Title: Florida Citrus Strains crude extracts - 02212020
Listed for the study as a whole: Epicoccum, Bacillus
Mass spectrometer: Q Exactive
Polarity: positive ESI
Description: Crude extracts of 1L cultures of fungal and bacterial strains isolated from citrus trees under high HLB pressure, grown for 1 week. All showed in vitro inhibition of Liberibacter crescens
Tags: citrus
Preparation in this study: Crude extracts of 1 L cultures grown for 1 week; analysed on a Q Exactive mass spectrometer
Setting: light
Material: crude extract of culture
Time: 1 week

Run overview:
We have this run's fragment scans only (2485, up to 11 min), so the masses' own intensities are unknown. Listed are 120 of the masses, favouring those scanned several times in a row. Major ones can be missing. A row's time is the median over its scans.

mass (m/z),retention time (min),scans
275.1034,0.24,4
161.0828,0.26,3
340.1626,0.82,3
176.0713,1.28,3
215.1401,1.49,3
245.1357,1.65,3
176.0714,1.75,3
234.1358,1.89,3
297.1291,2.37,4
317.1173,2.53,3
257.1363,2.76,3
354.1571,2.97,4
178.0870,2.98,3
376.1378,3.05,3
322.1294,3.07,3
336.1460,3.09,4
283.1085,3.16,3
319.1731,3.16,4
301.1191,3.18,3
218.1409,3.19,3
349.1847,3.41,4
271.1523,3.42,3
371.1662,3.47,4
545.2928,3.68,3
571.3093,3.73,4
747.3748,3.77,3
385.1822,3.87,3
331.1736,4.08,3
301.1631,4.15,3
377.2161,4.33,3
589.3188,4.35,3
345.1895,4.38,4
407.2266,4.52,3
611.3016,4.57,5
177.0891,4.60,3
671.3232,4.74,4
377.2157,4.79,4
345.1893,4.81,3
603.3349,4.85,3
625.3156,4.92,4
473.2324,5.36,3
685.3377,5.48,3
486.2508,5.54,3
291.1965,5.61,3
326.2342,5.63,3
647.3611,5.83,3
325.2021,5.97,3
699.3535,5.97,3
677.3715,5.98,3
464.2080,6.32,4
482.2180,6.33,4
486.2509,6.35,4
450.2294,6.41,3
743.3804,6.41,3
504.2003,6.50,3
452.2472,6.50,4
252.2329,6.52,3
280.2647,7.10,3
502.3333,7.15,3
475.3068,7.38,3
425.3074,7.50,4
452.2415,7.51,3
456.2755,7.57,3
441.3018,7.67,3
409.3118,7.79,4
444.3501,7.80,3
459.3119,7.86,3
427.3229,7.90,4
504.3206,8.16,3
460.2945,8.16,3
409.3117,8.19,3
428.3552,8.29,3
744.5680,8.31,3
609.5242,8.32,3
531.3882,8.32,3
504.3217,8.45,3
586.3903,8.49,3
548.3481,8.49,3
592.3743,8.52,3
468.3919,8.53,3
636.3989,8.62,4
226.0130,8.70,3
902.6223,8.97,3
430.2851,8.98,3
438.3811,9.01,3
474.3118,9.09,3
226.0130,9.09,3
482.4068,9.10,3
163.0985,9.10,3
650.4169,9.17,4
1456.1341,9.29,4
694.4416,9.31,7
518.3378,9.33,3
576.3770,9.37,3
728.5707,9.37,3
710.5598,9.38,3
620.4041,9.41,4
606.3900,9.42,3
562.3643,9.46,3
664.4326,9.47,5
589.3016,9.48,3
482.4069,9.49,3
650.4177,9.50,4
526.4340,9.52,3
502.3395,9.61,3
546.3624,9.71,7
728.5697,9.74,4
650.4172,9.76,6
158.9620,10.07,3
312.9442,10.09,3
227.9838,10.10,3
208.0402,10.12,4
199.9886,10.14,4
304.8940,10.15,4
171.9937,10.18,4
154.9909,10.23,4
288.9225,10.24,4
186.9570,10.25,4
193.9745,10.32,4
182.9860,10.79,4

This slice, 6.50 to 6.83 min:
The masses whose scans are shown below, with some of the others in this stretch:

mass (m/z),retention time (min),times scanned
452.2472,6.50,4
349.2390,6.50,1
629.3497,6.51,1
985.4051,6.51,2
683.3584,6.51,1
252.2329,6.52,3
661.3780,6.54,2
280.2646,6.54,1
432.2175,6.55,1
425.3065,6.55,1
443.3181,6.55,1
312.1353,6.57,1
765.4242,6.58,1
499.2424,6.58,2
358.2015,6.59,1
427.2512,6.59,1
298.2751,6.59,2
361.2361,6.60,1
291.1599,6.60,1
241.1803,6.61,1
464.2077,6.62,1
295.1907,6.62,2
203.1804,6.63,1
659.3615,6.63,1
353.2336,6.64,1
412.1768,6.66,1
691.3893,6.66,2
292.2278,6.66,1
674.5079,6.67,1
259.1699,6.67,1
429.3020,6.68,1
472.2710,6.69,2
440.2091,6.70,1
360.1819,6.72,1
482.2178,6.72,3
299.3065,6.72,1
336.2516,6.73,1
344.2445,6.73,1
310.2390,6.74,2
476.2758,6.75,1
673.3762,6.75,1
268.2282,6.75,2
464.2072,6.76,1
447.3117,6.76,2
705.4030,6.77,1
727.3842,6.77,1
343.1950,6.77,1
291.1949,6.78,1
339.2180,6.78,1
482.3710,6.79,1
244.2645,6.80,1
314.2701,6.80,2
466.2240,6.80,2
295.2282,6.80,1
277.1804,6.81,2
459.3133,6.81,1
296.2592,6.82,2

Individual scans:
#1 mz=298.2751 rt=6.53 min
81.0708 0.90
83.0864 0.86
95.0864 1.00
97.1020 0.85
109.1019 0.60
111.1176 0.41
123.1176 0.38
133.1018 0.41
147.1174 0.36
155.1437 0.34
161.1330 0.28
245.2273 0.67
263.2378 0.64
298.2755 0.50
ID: The ion is C18H36NO2+. Likely class: Fatty Acyls.
Peaks:
- 81.0708 = C6H9+
- 83.0864 = C6H11+
- 95.0864 = C7H11+
- 97.1020 = C7H13+
- 109.1019 = C8H13+
- 111.1176 = C8H15+
- 123.1176 = C9H15+
- 133.1018 = C10H13+
- 147.1174 = C11H15+
- 155.1437 = C10H19O+
- 161.1330 = C12H17+
- 245.2273 = C18H29+ (2 H2O + NH3 lost)
- 263.2378 = C18H31O+ (H2O + NH3 lost)
- 298.2755 = C18H36NO2+ (precursor)

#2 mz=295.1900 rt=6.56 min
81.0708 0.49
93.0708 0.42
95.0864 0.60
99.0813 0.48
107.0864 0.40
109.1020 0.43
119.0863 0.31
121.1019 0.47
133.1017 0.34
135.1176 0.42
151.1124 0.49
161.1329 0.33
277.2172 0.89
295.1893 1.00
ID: Low-mass fragments fit 161.1329 C12H17+, 151.1124 C10H15O+, 135.1176 C10H15+, 133.1017 C10H13+, 121.1019 C9H13+, 119.0863 C9H11+, 109.1020 C8H13+, 107.0864 C8H11+, 99.0813 C6H11O+, 95.0864 C7H11+, 93.0708 C7H9+, 81.0708 C6H9+. No formula scored well. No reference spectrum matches.

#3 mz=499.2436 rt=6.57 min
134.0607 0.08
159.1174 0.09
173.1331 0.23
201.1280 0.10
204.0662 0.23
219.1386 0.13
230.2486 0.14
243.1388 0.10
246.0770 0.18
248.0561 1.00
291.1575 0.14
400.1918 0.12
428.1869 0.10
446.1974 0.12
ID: Ion formula probably C27H35N2O7+. This ion alone may not settle the call.
Peaks:
- 134.0607 = C8H8NO+
- 159.1174 = C12H15+
- 173.1331 = C13H17+
- 201.1280 = C14H17O+
- 204.0662 = C11H10NO3+
- 219.1386 = C14H19O2+
- 243.1388 = C16H19O2+
- 246.0770 = C13H12NO4+
- 248.0561 = C12H10NO5+
- 291.1575 = C12H23N2O6+
- 400.1918 = C26H26NO3+
- 428.1869 = C27H26NO4+
- 446.1974 = C27H28NO5+ (2 H2O + NH3 lost)

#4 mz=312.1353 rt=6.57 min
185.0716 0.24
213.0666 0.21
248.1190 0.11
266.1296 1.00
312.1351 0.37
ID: Likely formula C17H17N3O3 ([M+H]+, ion C17H18N3O3+).
Possible structures for C17H17N3O3 [M+H]+ (probability):
- CC(C)C(NC(=O)c1cc2c(cn1)[nH]c1ccccc12)C(=O)O, p=0.31
- CC(C)C(NC(=O)c1nccc2c1[nH]c1ccccc12)C(=O)O (in silico), p=0.09
- none of these, p=0.60
Peaks:
- 185.0716 = C11H9N2O+
- 213.0666 = C12H9N2O2+ (C5H9NO lost)
- 248.1190 = C16H14N3+ (CH2O2 + H2O lost)
- 266.1296 = C16H16N3O+ (CH2O2 lost)
- 312.1351 = C17H18N3O3+ (precursor)

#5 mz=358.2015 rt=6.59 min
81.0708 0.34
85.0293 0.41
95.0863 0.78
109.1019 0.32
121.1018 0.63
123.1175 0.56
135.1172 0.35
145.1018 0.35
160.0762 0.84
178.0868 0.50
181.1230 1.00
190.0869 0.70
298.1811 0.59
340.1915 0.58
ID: Ion formula probably C21H28NO4+.
Peaks:
- 81.0708 = C6H9+
- 85.0293 = C4H5O2+
- 95.0863 = C7H11+
- 109.1019 = C8H13+
- 121.1018 = C9H13+
- 123.1175 = C9H15+
- 135.1172 = C10H15+
- 145.1018 = C11H13+
- 160.0762 = C10H10NO+
- 178.0868 = C10H12NO2+
- 181.1230 = C11H17O2+
- 190.0869 = C11H12NO2+
- 298.1811 = C19H24NO2+ (C2H4O2 lost)
- 340.1915 = C21H26NO3+ (H2O lost)

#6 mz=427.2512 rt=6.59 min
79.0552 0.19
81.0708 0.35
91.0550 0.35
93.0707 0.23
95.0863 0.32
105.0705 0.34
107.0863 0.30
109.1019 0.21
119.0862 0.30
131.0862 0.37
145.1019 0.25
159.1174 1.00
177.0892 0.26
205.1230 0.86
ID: Low-mass fragments fit 159.1174 C12H15+, 145.1019 C11H13+, 131.0862 C10H11+, 119.0862 C9H11+, 109.1019 C8H13+, 107.0863 C8H11+, 105.0705 C8H9+, 95.0863 C7H11+, 93.0707 C7H9+, 91.0550 C7H7+, 81.0708 C6H9+, 79.0552 C6H7+. Often a marker: 91.0550 (benzyl or tropylium); isomers are possible. Candidate ion formulas, none certain: C27H31N4O+ 0.43; C26H35O5+ 0.21. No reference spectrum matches.

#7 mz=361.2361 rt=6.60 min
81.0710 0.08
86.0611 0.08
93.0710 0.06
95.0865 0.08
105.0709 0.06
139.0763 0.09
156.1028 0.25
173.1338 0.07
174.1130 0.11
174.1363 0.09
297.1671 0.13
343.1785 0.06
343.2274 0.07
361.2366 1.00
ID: Ion formula probably C20H34NaO4+.

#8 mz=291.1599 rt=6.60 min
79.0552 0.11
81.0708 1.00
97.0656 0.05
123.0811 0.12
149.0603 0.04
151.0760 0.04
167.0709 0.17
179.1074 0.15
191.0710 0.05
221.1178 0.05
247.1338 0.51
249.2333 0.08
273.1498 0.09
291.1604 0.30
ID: The ion is C17H23O4+.
Peaks:
- 79.0552 = C6H7+
- 81.0708 = C6H9+
- 97.0656 = C6H9O+
- 123.0811 = C8H11O+
- 149.0603 = C9H9O2+
- 167.0709 = C9H11O3+
- 179.1074 = C11H15O2+
- 191.0710 = C11H11O3+
- 221.1178 = C13H17O3+ (C4H6O lost)
- 247.1338 = C15H19O3+ (C2H4O lost)
- 273.1498 = C17H21O3+ (H2O lost)
- 291.1604 = C17H23O4+ (precursor)

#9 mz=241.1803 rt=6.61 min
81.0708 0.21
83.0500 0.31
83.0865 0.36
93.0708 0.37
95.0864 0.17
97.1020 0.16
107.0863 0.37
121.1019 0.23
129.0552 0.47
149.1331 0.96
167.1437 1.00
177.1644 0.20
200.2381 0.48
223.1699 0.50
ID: The ion is C14H25O3+.
Peaks:
- 81.0708 = C6H9+
- 83.0500 = C5H7O+
- 83.0865 = C6H11+
- 93.0708 = C7H9+
- 95.0864 = C7H11+
- 97.1020 = C7H13+
- 107.0863 = C8H11+
- 121.1019 = C9H13+
- 129.0552 = C6H9O3+
- 149.1331 = C11H17+ (C3H8O3 lost)
- 167.1437 = C11H19O+ (C3H6O2 lost)
- 177.1644 = C13H21+ (CH2O2 + H2O lost)
- 223.1699 = C14H23O2+ (H2O lost)

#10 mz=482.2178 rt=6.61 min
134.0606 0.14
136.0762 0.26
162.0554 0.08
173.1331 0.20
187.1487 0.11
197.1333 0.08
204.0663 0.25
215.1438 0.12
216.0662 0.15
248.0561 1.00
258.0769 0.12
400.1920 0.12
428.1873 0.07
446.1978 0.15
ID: Ion formula probably C27H32NO7+. This ion alone may not settle the call.
Peaks:
- 134.0606 = C8H8NO+
- 136.0762 = C8H10NO+
- 162.0554 = C9H8NO2+
- 173.1331 = C13H17+
- 187.1487 = C14H19+
- 197.1333 = C15H17+
- 204.0663 = C11H10NO3+
- 215.1438 = C15H19O+
- 216.0662 = C12H10NO3+
- 248.0561 = C12H10NO5+
- 258.0769 = C14H12NO4+
- 400.1920 = C26H26NO3+
- 428.1873 = C27H26NO4+ (3 H2O lost)
- 446.1978 = C27H28NO5+ (2 H2O lost)

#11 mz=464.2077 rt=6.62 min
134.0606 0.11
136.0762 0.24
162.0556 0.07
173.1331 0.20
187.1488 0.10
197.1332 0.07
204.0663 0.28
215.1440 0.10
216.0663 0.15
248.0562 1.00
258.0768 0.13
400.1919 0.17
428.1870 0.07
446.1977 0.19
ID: Tentatively CC=CC1C(C(=O)c2c(O)c(-c3ccc(O)cc3)c[nH]c2=O)C=C(C)C2CCC(C(=O)O)CC21 or a related isomer (C27H29NO6, [M+H]+).
Possible structures for C27H29NO6 [M+H]+ (probability):
- CC=CC1C(C(=O)c2c(O)c(-c3ccc(O)cc3)c[nH]c2=O)C=C(C)C2CCC(C(=O)O)CC21, p=0.42
- none of these, p=0.58
Peaks:
- 134.0606 = C8H8NO+
- 136.0762 = C8H10NO+
- 162.0556 = C9H8NO2+
- 173.1331 = C13H17+
- 187.1488 = C14H19+
- 197.1332 = C15H17+
- 204.0663 = C11H10NO3+
- 215.1440 = C15H19O+
- 216.0663 = C12H10NO3+
- 248.0562 = C12H10NO5+
- 258.0768 = C14H12NO4+
- 400.1919 = C26H26NO3+ (CH2O2 + H2O lost)
- 428.1870 = C27H26NO4+ (2 H2O lost)
- 446.1977 = C27H28NO5+ (H2O lost)

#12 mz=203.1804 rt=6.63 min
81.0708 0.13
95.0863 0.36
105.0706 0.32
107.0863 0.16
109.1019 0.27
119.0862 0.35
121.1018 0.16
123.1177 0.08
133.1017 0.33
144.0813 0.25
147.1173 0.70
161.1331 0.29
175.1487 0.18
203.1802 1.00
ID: The ion is C15H23+. May be an in-source fragment.
Peaks:
- 81.0708 = C6H9+
- 95.0863 = C7H11+
- 105.0706 = C8H9+ (C7H14 lost)
- 107.0863 = C8H11+ (C7H12 lost)
- 109.1019 = C8H13+ (C7H10 lost)
- 119.0862 = C9H11+ (C6H12 lost)
- 121.1018 = C9H13+ (C6H10 lost)
- 123.1177 = C9H15+ (C6H8 lost)
- 133.1017 = C10H13+ (C5H10 lost)
- 147.1173 = C11H15+ (C4H8 lost)
- 161.1331 = C12H17+ (C3H6 lost)
- 175.1487 = C13H19+ (C2H4 lost)
- 203.1802 = C15H23+ (precursor)

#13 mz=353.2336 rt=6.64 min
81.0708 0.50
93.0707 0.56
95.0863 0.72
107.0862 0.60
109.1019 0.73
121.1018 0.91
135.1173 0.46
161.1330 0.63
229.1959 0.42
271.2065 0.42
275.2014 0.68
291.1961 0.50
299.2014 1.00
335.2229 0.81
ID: The ion is C20H33O5+.
Peaks:
- 81.0708 = C6H9+
- 93.0707 = C7H9+
- 95.0863 = C7H11+
- 107.0862 = C8H11+
- 109.1019 = C8H13+
- 121.1018 = C9H13+
- 135.1173 = C10H15+
- 161.1330 = C12H17+
- 229.1959 = C17H25+
- 271.2065 = C19H27O+
- 275.2014 = C18H27O2+ (C2H6O3 lost)
- 291.1961 = C18H27O3+ (C2H6O2 lost)
- 299.2014 = C20H27O2+ (3 H2O lost)
- 335.2229 = C20H31O4+ (H2O lost)

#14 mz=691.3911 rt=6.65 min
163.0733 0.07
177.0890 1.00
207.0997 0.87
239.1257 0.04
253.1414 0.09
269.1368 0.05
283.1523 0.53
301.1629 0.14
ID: Candidate ion formulas, none certain: C32H60NaO14+ 0.12. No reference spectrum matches.

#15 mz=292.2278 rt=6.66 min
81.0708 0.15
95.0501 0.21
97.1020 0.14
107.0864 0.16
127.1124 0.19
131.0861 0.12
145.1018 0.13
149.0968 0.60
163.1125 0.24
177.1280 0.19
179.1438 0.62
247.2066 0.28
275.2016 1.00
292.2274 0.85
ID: The ion is C18H30NO2+.
Peaks:
- 81.0708 = C6H9+
- 95.0501 = C6H7O+
- 97.1020 = C7H13+
- 107.0864 = C8H11+
- 127.1124 = C8H15O+
- 131.0861 = C10H11+
- 145.1018 = C11H13+
- 149.0968 = C10H13O+
- 163.1125 = C11H15O+
- 177.1280 = C12H17O+
- 179.1438 = C12H19O+
- 247.2066 = C17H27O+ (CH3NO lost)
- 275.2016 = C18H27O2+ (NH3 lost)
- 292.2274 = C18H30NO2+ (precursor)

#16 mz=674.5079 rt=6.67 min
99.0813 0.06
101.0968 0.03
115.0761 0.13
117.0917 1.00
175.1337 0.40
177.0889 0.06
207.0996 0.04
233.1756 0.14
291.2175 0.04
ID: Likely PPG (11), CC(O)COC(C)COC(C)COC(C)COC(C)COC(C)COC(C)COC(C)COC(C)COC(C)COC(C)CO (C33H68O12, [M+NH4]+). Likely class: Organooxygen compounds.
Possible structures for C33H68O12 [M+NH4]+ (probability):
- PPG (11), CC(O)COC(C)COC(C)COC(C)COC(C)COC(C)COC(C)COC(C)COC(C)COC(C)COC(C)CO, p=0.71
- none of these, p=0.29
Peaks:
- 99.0813 = C6H11O+
- 115.0761 = C6H11O2+
- 117.0917 = C6H13O2+
- 175.1337 = C9H19O3+
- 233.1756 = C12H25O4+

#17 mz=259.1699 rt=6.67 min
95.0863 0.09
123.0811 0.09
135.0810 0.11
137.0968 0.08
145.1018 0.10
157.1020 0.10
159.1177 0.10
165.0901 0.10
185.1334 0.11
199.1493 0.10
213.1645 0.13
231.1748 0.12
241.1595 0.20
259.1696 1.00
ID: The ion is C17H23O2+.
Peaks:
- 95.0863 = C7H11+
- 123.0811 = C8H11O+
- 135.0810 = C9H11O+
- 137.0968 = C9H13O+
- 145.1018 = C11H13+
- 157.1020 = C12H13+
- 159.1177 = C12H15+
- 185.1334 = C14H17+ (C3H6O2 lost)
- 199.1493 = C15H19+ (C2H4O2 lost)
- 213.1645 = C16H21+ (CH2O2 lost)
- 231.1748 = C16H23O+ (CO lost)
- 241.1595 = C17H21O+ (H2O lost)
- 259.1696 = C17H23O2+ (precursor)

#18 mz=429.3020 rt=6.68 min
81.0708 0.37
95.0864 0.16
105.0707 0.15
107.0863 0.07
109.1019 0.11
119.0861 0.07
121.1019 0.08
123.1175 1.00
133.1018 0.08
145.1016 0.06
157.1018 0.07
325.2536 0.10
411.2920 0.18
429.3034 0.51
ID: The ion is C27H41O4+.
Peaks:
- 81.0708 = C6H9+
- 95.0864 = C7H11+
- 105.0707 = C8H9+
- 107.0863 = C8H11+
- 109.1019 = C8H13+
- 119.0861 = C9H11+
- 121.1019 = C9H13+
- 123.1175 = C9H15+
- 133.1018 = C10H13+
- 145.1016 = C11H13+
- 157.1018 = C12H13+
- 325.2536 = C23H33O+
- 411.2920 = C27H39O3+ (H2O lost)
- 429.3034 = C27H41O4+ (precursor)

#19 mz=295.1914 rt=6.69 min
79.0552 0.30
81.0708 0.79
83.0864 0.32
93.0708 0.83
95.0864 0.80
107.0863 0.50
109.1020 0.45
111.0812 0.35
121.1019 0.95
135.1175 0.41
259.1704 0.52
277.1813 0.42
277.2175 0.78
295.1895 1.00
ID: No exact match. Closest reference: FA 18:2;O3 ([M+H-H2O]+ 311.2217), shifted by -16.0313 (-CH4). Ion formula C17H27O4+. The scaffold is a hypothesis.
Peaks:
- 79.0552 = C6H7+
- 81.0708 = C6H9+
- 83.0864 = C6H11+
- 93.0708 = C7H9+
- 95.0864 = C7H11+
- 107.0863 = C8H11+
- 109.1020 = C8H13+
- 111.0812 = C7H11O+
- 121.1019 = C9H13+
- 135.1175 = C10H15+
- 259.1704 = C17H23O2+ (2 H2O lost)
- 277.1813 = C17H25O3+ (H2O lost)
- 295.1895 = C17H27O4+ (precursor)

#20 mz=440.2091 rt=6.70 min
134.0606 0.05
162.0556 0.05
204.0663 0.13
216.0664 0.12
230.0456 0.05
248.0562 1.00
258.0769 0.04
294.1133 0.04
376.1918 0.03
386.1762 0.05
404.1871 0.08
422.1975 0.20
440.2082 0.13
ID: The ion is C25H30NO6+.
Peaks:
- 134.0606 = C8H8NO+
- 162.0556 = C9H8NO2+
- 204.0663 = C11H10NO3+
- 216.0664 = C12H10NO3+
- 230.0456 = C12H8NO4+
- 248.0562 = C12H10NO5+
- 258.0769 = C14H12NO4+
- 386.1762 = C25H24NO3+ (3 H2O lost)
- 404.1871 = C25H26NO4+ (2 H2O lost)
- 422.1975 = C25H28NO5+ (H2O lost)
- 440.2082 = C25H30NO6+ (precursor)

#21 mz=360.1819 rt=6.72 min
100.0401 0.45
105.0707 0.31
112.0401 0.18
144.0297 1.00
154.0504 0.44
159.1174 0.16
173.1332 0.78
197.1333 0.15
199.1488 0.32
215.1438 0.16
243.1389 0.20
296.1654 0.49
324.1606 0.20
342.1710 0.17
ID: The ion is C20H26NO5+.
Peaks:
- 100.0401 = C4H6NO2+
- 105.0707 = C8H9+
- 112.0401 = C5H6NO2+
- 144.0297 = C5H6NO4+
- 154.0504 = C7H8NO3+
- 159.1174 = C12H15+
- 173.1332 = C13H17+
- 197.1333 = C15H17+
- 199.1488 = C15H19+
- 215.1438 = C15H19O+
- 243.1389 = C16H19O2+
- 296.1654 = C19H22NO2+ (CH2O2 + H2O lost)
- 324.1606 = C20H22NO3+ (2 H2O lost)
- 342.1710 = C20H24NO4+ (H2O lost)

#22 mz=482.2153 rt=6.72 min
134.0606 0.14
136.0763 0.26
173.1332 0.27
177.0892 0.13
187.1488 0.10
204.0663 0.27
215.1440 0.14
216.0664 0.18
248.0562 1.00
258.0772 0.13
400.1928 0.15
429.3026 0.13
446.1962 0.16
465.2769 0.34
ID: Precursor loses 2 H2O to 446.1962. Low-mass fragments fit 173.1332 C13H17+, 136.0763 C8H10NO+. Often a marker: 136.0763 (tyrosine immonium); isomers are possible. No formula scored well. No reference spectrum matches.

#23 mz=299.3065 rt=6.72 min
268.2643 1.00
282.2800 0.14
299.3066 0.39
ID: Likely formula C18H38N2O ([M+H]+, ion C18H39N2O+).
Possible structures for C18H38N2O [M+H]+ (probability):
- N-[3-(methylamino)propyl]tetradecanamide, CCCCCCCCCCCCCC(=O)NCCCNC, p=0.58
- none of these, p=0.42
Peaks:
- 268.2643 = C17H34NO+ (CH5N lost)
- 282.2800 = C18H36NO+ (NH3 lost)
- 299.3066 = C18H39N2O+ (precursor)

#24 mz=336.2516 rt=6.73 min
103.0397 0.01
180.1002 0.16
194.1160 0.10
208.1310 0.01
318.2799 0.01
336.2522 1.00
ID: The ion is C18H35NNaO3+. This ion alone may not settle the call.
Peaks:
- 103.0397 = C4H7O3+
- 180.1002 = C8H15NNaO2+
- 194.1160 = C9H17NNaO2+
- 208.1310 = C10H19NNaO2+
- 336.2522 = C18H35NNaO3+ (precursor)

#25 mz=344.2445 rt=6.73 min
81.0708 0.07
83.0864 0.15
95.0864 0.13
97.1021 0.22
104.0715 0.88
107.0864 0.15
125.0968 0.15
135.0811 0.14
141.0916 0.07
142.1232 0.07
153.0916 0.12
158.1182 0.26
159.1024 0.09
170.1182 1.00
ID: The ion is C18H34NO5+.
Peaks:
- 81.0708 = C6H9+
- 83.0864 = C6H11+
- 95.0864 = C7H11+
- 97.1021 = C7H13+
- 104.0715 = C4H10NO2+
- 107.0864 = C8H11+
- 125.0968 = C8H13O+
- 135.0811 = C9H11O+
- 141.0916 = C8H13O2+
- 142.1232 = C8H16NO+
- 153.0916 = C9H13O2+
- 158.1182 = C8H16NO2+
- 159.1024 = C8H15O3+
- 170.1182 = C9H16NO2+

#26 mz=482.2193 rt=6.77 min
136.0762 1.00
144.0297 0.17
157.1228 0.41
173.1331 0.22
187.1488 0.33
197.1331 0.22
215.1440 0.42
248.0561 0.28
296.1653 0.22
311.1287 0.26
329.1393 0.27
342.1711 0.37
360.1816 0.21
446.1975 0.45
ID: Likely formula C27H31NO7 ([M+H]+, ion C27H32NO7+).
Peaks:
- 136.0762 = C8H10NO+
- 144.0297 = C5H6NO4+
- 157.1228 = C9H17O2+
- 173.1331 = C13H17+
- 187.1488 = C14H19+
- 197.1331 = C15H17+
- 215.1440 = C15H19O+
- 248.0561 = C12H10NO5+
- 296.1653 = C19H22NO2+
- 311.1287 = C19H19O4+
- 329.1393 = C19H21O5+
- 342.1711 = C20H24NO4+
- 360.1816 = C20H26NO5+
- 446.1975 = C27H28NO5+ (2 H2O lost)

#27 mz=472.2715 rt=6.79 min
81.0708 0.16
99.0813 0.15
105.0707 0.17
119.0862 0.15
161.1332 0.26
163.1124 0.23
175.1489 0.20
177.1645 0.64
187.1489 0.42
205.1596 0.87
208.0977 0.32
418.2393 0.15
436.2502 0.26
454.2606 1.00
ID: Ion formula probably C27H38NO6+.
Peaks:
- 81.0708 = C6H9+
- 99.0813 = C6H11O+
- 105.0707 = C8H9+
- 119.0862 = C9H11+
- 161.1332 = C12H17+
- 163.1124 = C11H15O+
- 175.1489 = C13H19+
- 177.1645 = C13H21+
- 187.1489 = C14H19+
- 205.1596 = C14H21O+
- 208.0977 = C11H14NO3+
- 418.2393 = C27H32NO3+ (3 H2O lost)
- 436.2502 = C27H34NO4+ (2 H2O lost)
- 454.2606 = C27H36NO5+ (H2O lost)

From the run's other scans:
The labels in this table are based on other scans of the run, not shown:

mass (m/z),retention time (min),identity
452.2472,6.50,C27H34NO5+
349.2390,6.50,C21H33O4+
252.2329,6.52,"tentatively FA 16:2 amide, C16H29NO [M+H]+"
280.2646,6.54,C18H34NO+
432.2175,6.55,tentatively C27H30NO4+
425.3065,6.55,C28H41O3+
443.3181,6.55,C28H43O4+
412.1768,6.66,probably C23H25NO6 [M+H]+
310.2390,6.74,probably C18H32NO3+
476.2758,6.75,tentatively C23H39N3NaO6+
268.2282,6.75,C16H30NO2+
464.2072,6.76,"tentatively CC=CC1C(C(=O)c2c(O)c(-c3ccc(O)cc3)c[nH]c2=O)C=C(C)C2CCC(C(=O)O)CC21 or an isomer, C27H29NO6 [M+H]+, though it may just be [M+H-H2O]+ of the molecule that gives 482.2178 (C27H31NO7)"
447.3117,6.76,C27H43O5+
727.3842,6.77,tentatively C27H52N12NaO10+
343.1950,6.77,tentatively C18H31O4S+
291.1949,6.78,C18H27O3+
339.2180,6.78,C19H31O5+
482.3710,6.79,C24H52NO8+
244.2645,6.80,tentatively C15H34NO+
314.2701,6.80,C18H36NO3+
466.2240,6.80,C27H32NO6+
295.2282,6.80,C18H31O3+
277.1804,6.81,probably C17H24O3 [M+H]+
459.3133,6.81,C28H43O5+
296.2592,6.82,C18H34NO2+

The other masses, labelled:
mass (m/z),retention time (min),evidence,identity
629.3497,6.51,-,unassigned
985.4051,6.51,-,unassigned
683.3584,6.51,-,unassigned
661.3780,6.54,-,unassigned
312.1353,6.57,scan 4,probably C17H17N3O3 [M+H]+
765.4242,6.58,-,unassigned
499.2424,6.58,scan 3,tentatively C27H35N2O7+
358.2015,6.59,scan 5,tentatively C21H28NO4+
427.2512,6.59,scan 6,unassigned
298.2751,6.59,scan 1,C18H36NO2+
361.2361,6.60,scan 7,tentatively C20H34NaO4+
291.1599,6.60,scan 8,C17H23O4+
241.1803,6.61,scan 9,C14H25O3+
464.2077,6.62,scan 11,"tentatively CC=CC1C(C(=O)c2c(O)c(-c3ccc(O)cc3)c[nH]c2=O)C=C(C)C2CCC(C(=O)O)CC21 or an isomer, C27H29NO6 [M+H]+"
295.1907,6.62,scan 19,C17H27O4+
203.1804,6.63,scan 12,C15H23+
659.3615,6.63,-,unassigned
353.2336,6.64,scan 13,C20H33O5+
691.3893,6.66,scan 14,unassigned
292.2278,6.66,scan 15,C18H30NO2+
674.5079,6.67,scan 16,"likely PPG (11), C33H68O12 [M+NH4]+, usually a lab contaminant"
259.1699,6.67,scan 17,C17H23O2+
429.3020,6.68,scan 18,C27H41O4+
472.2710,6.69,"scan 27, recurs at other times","tentatively C27H38NO6+ (perhaps background, or a peak's tail)"
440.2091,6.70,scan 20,C25H30NO6+
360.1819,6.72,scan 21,C20H26NO5+
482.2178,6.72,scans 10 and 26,probably C27H31NO7 [M+H]+
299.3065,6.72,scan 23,probably C18H38N2O [M+H]+
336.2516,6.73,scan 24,probably C18H35NNaO3+
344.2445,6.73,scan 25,C18H34NO5+
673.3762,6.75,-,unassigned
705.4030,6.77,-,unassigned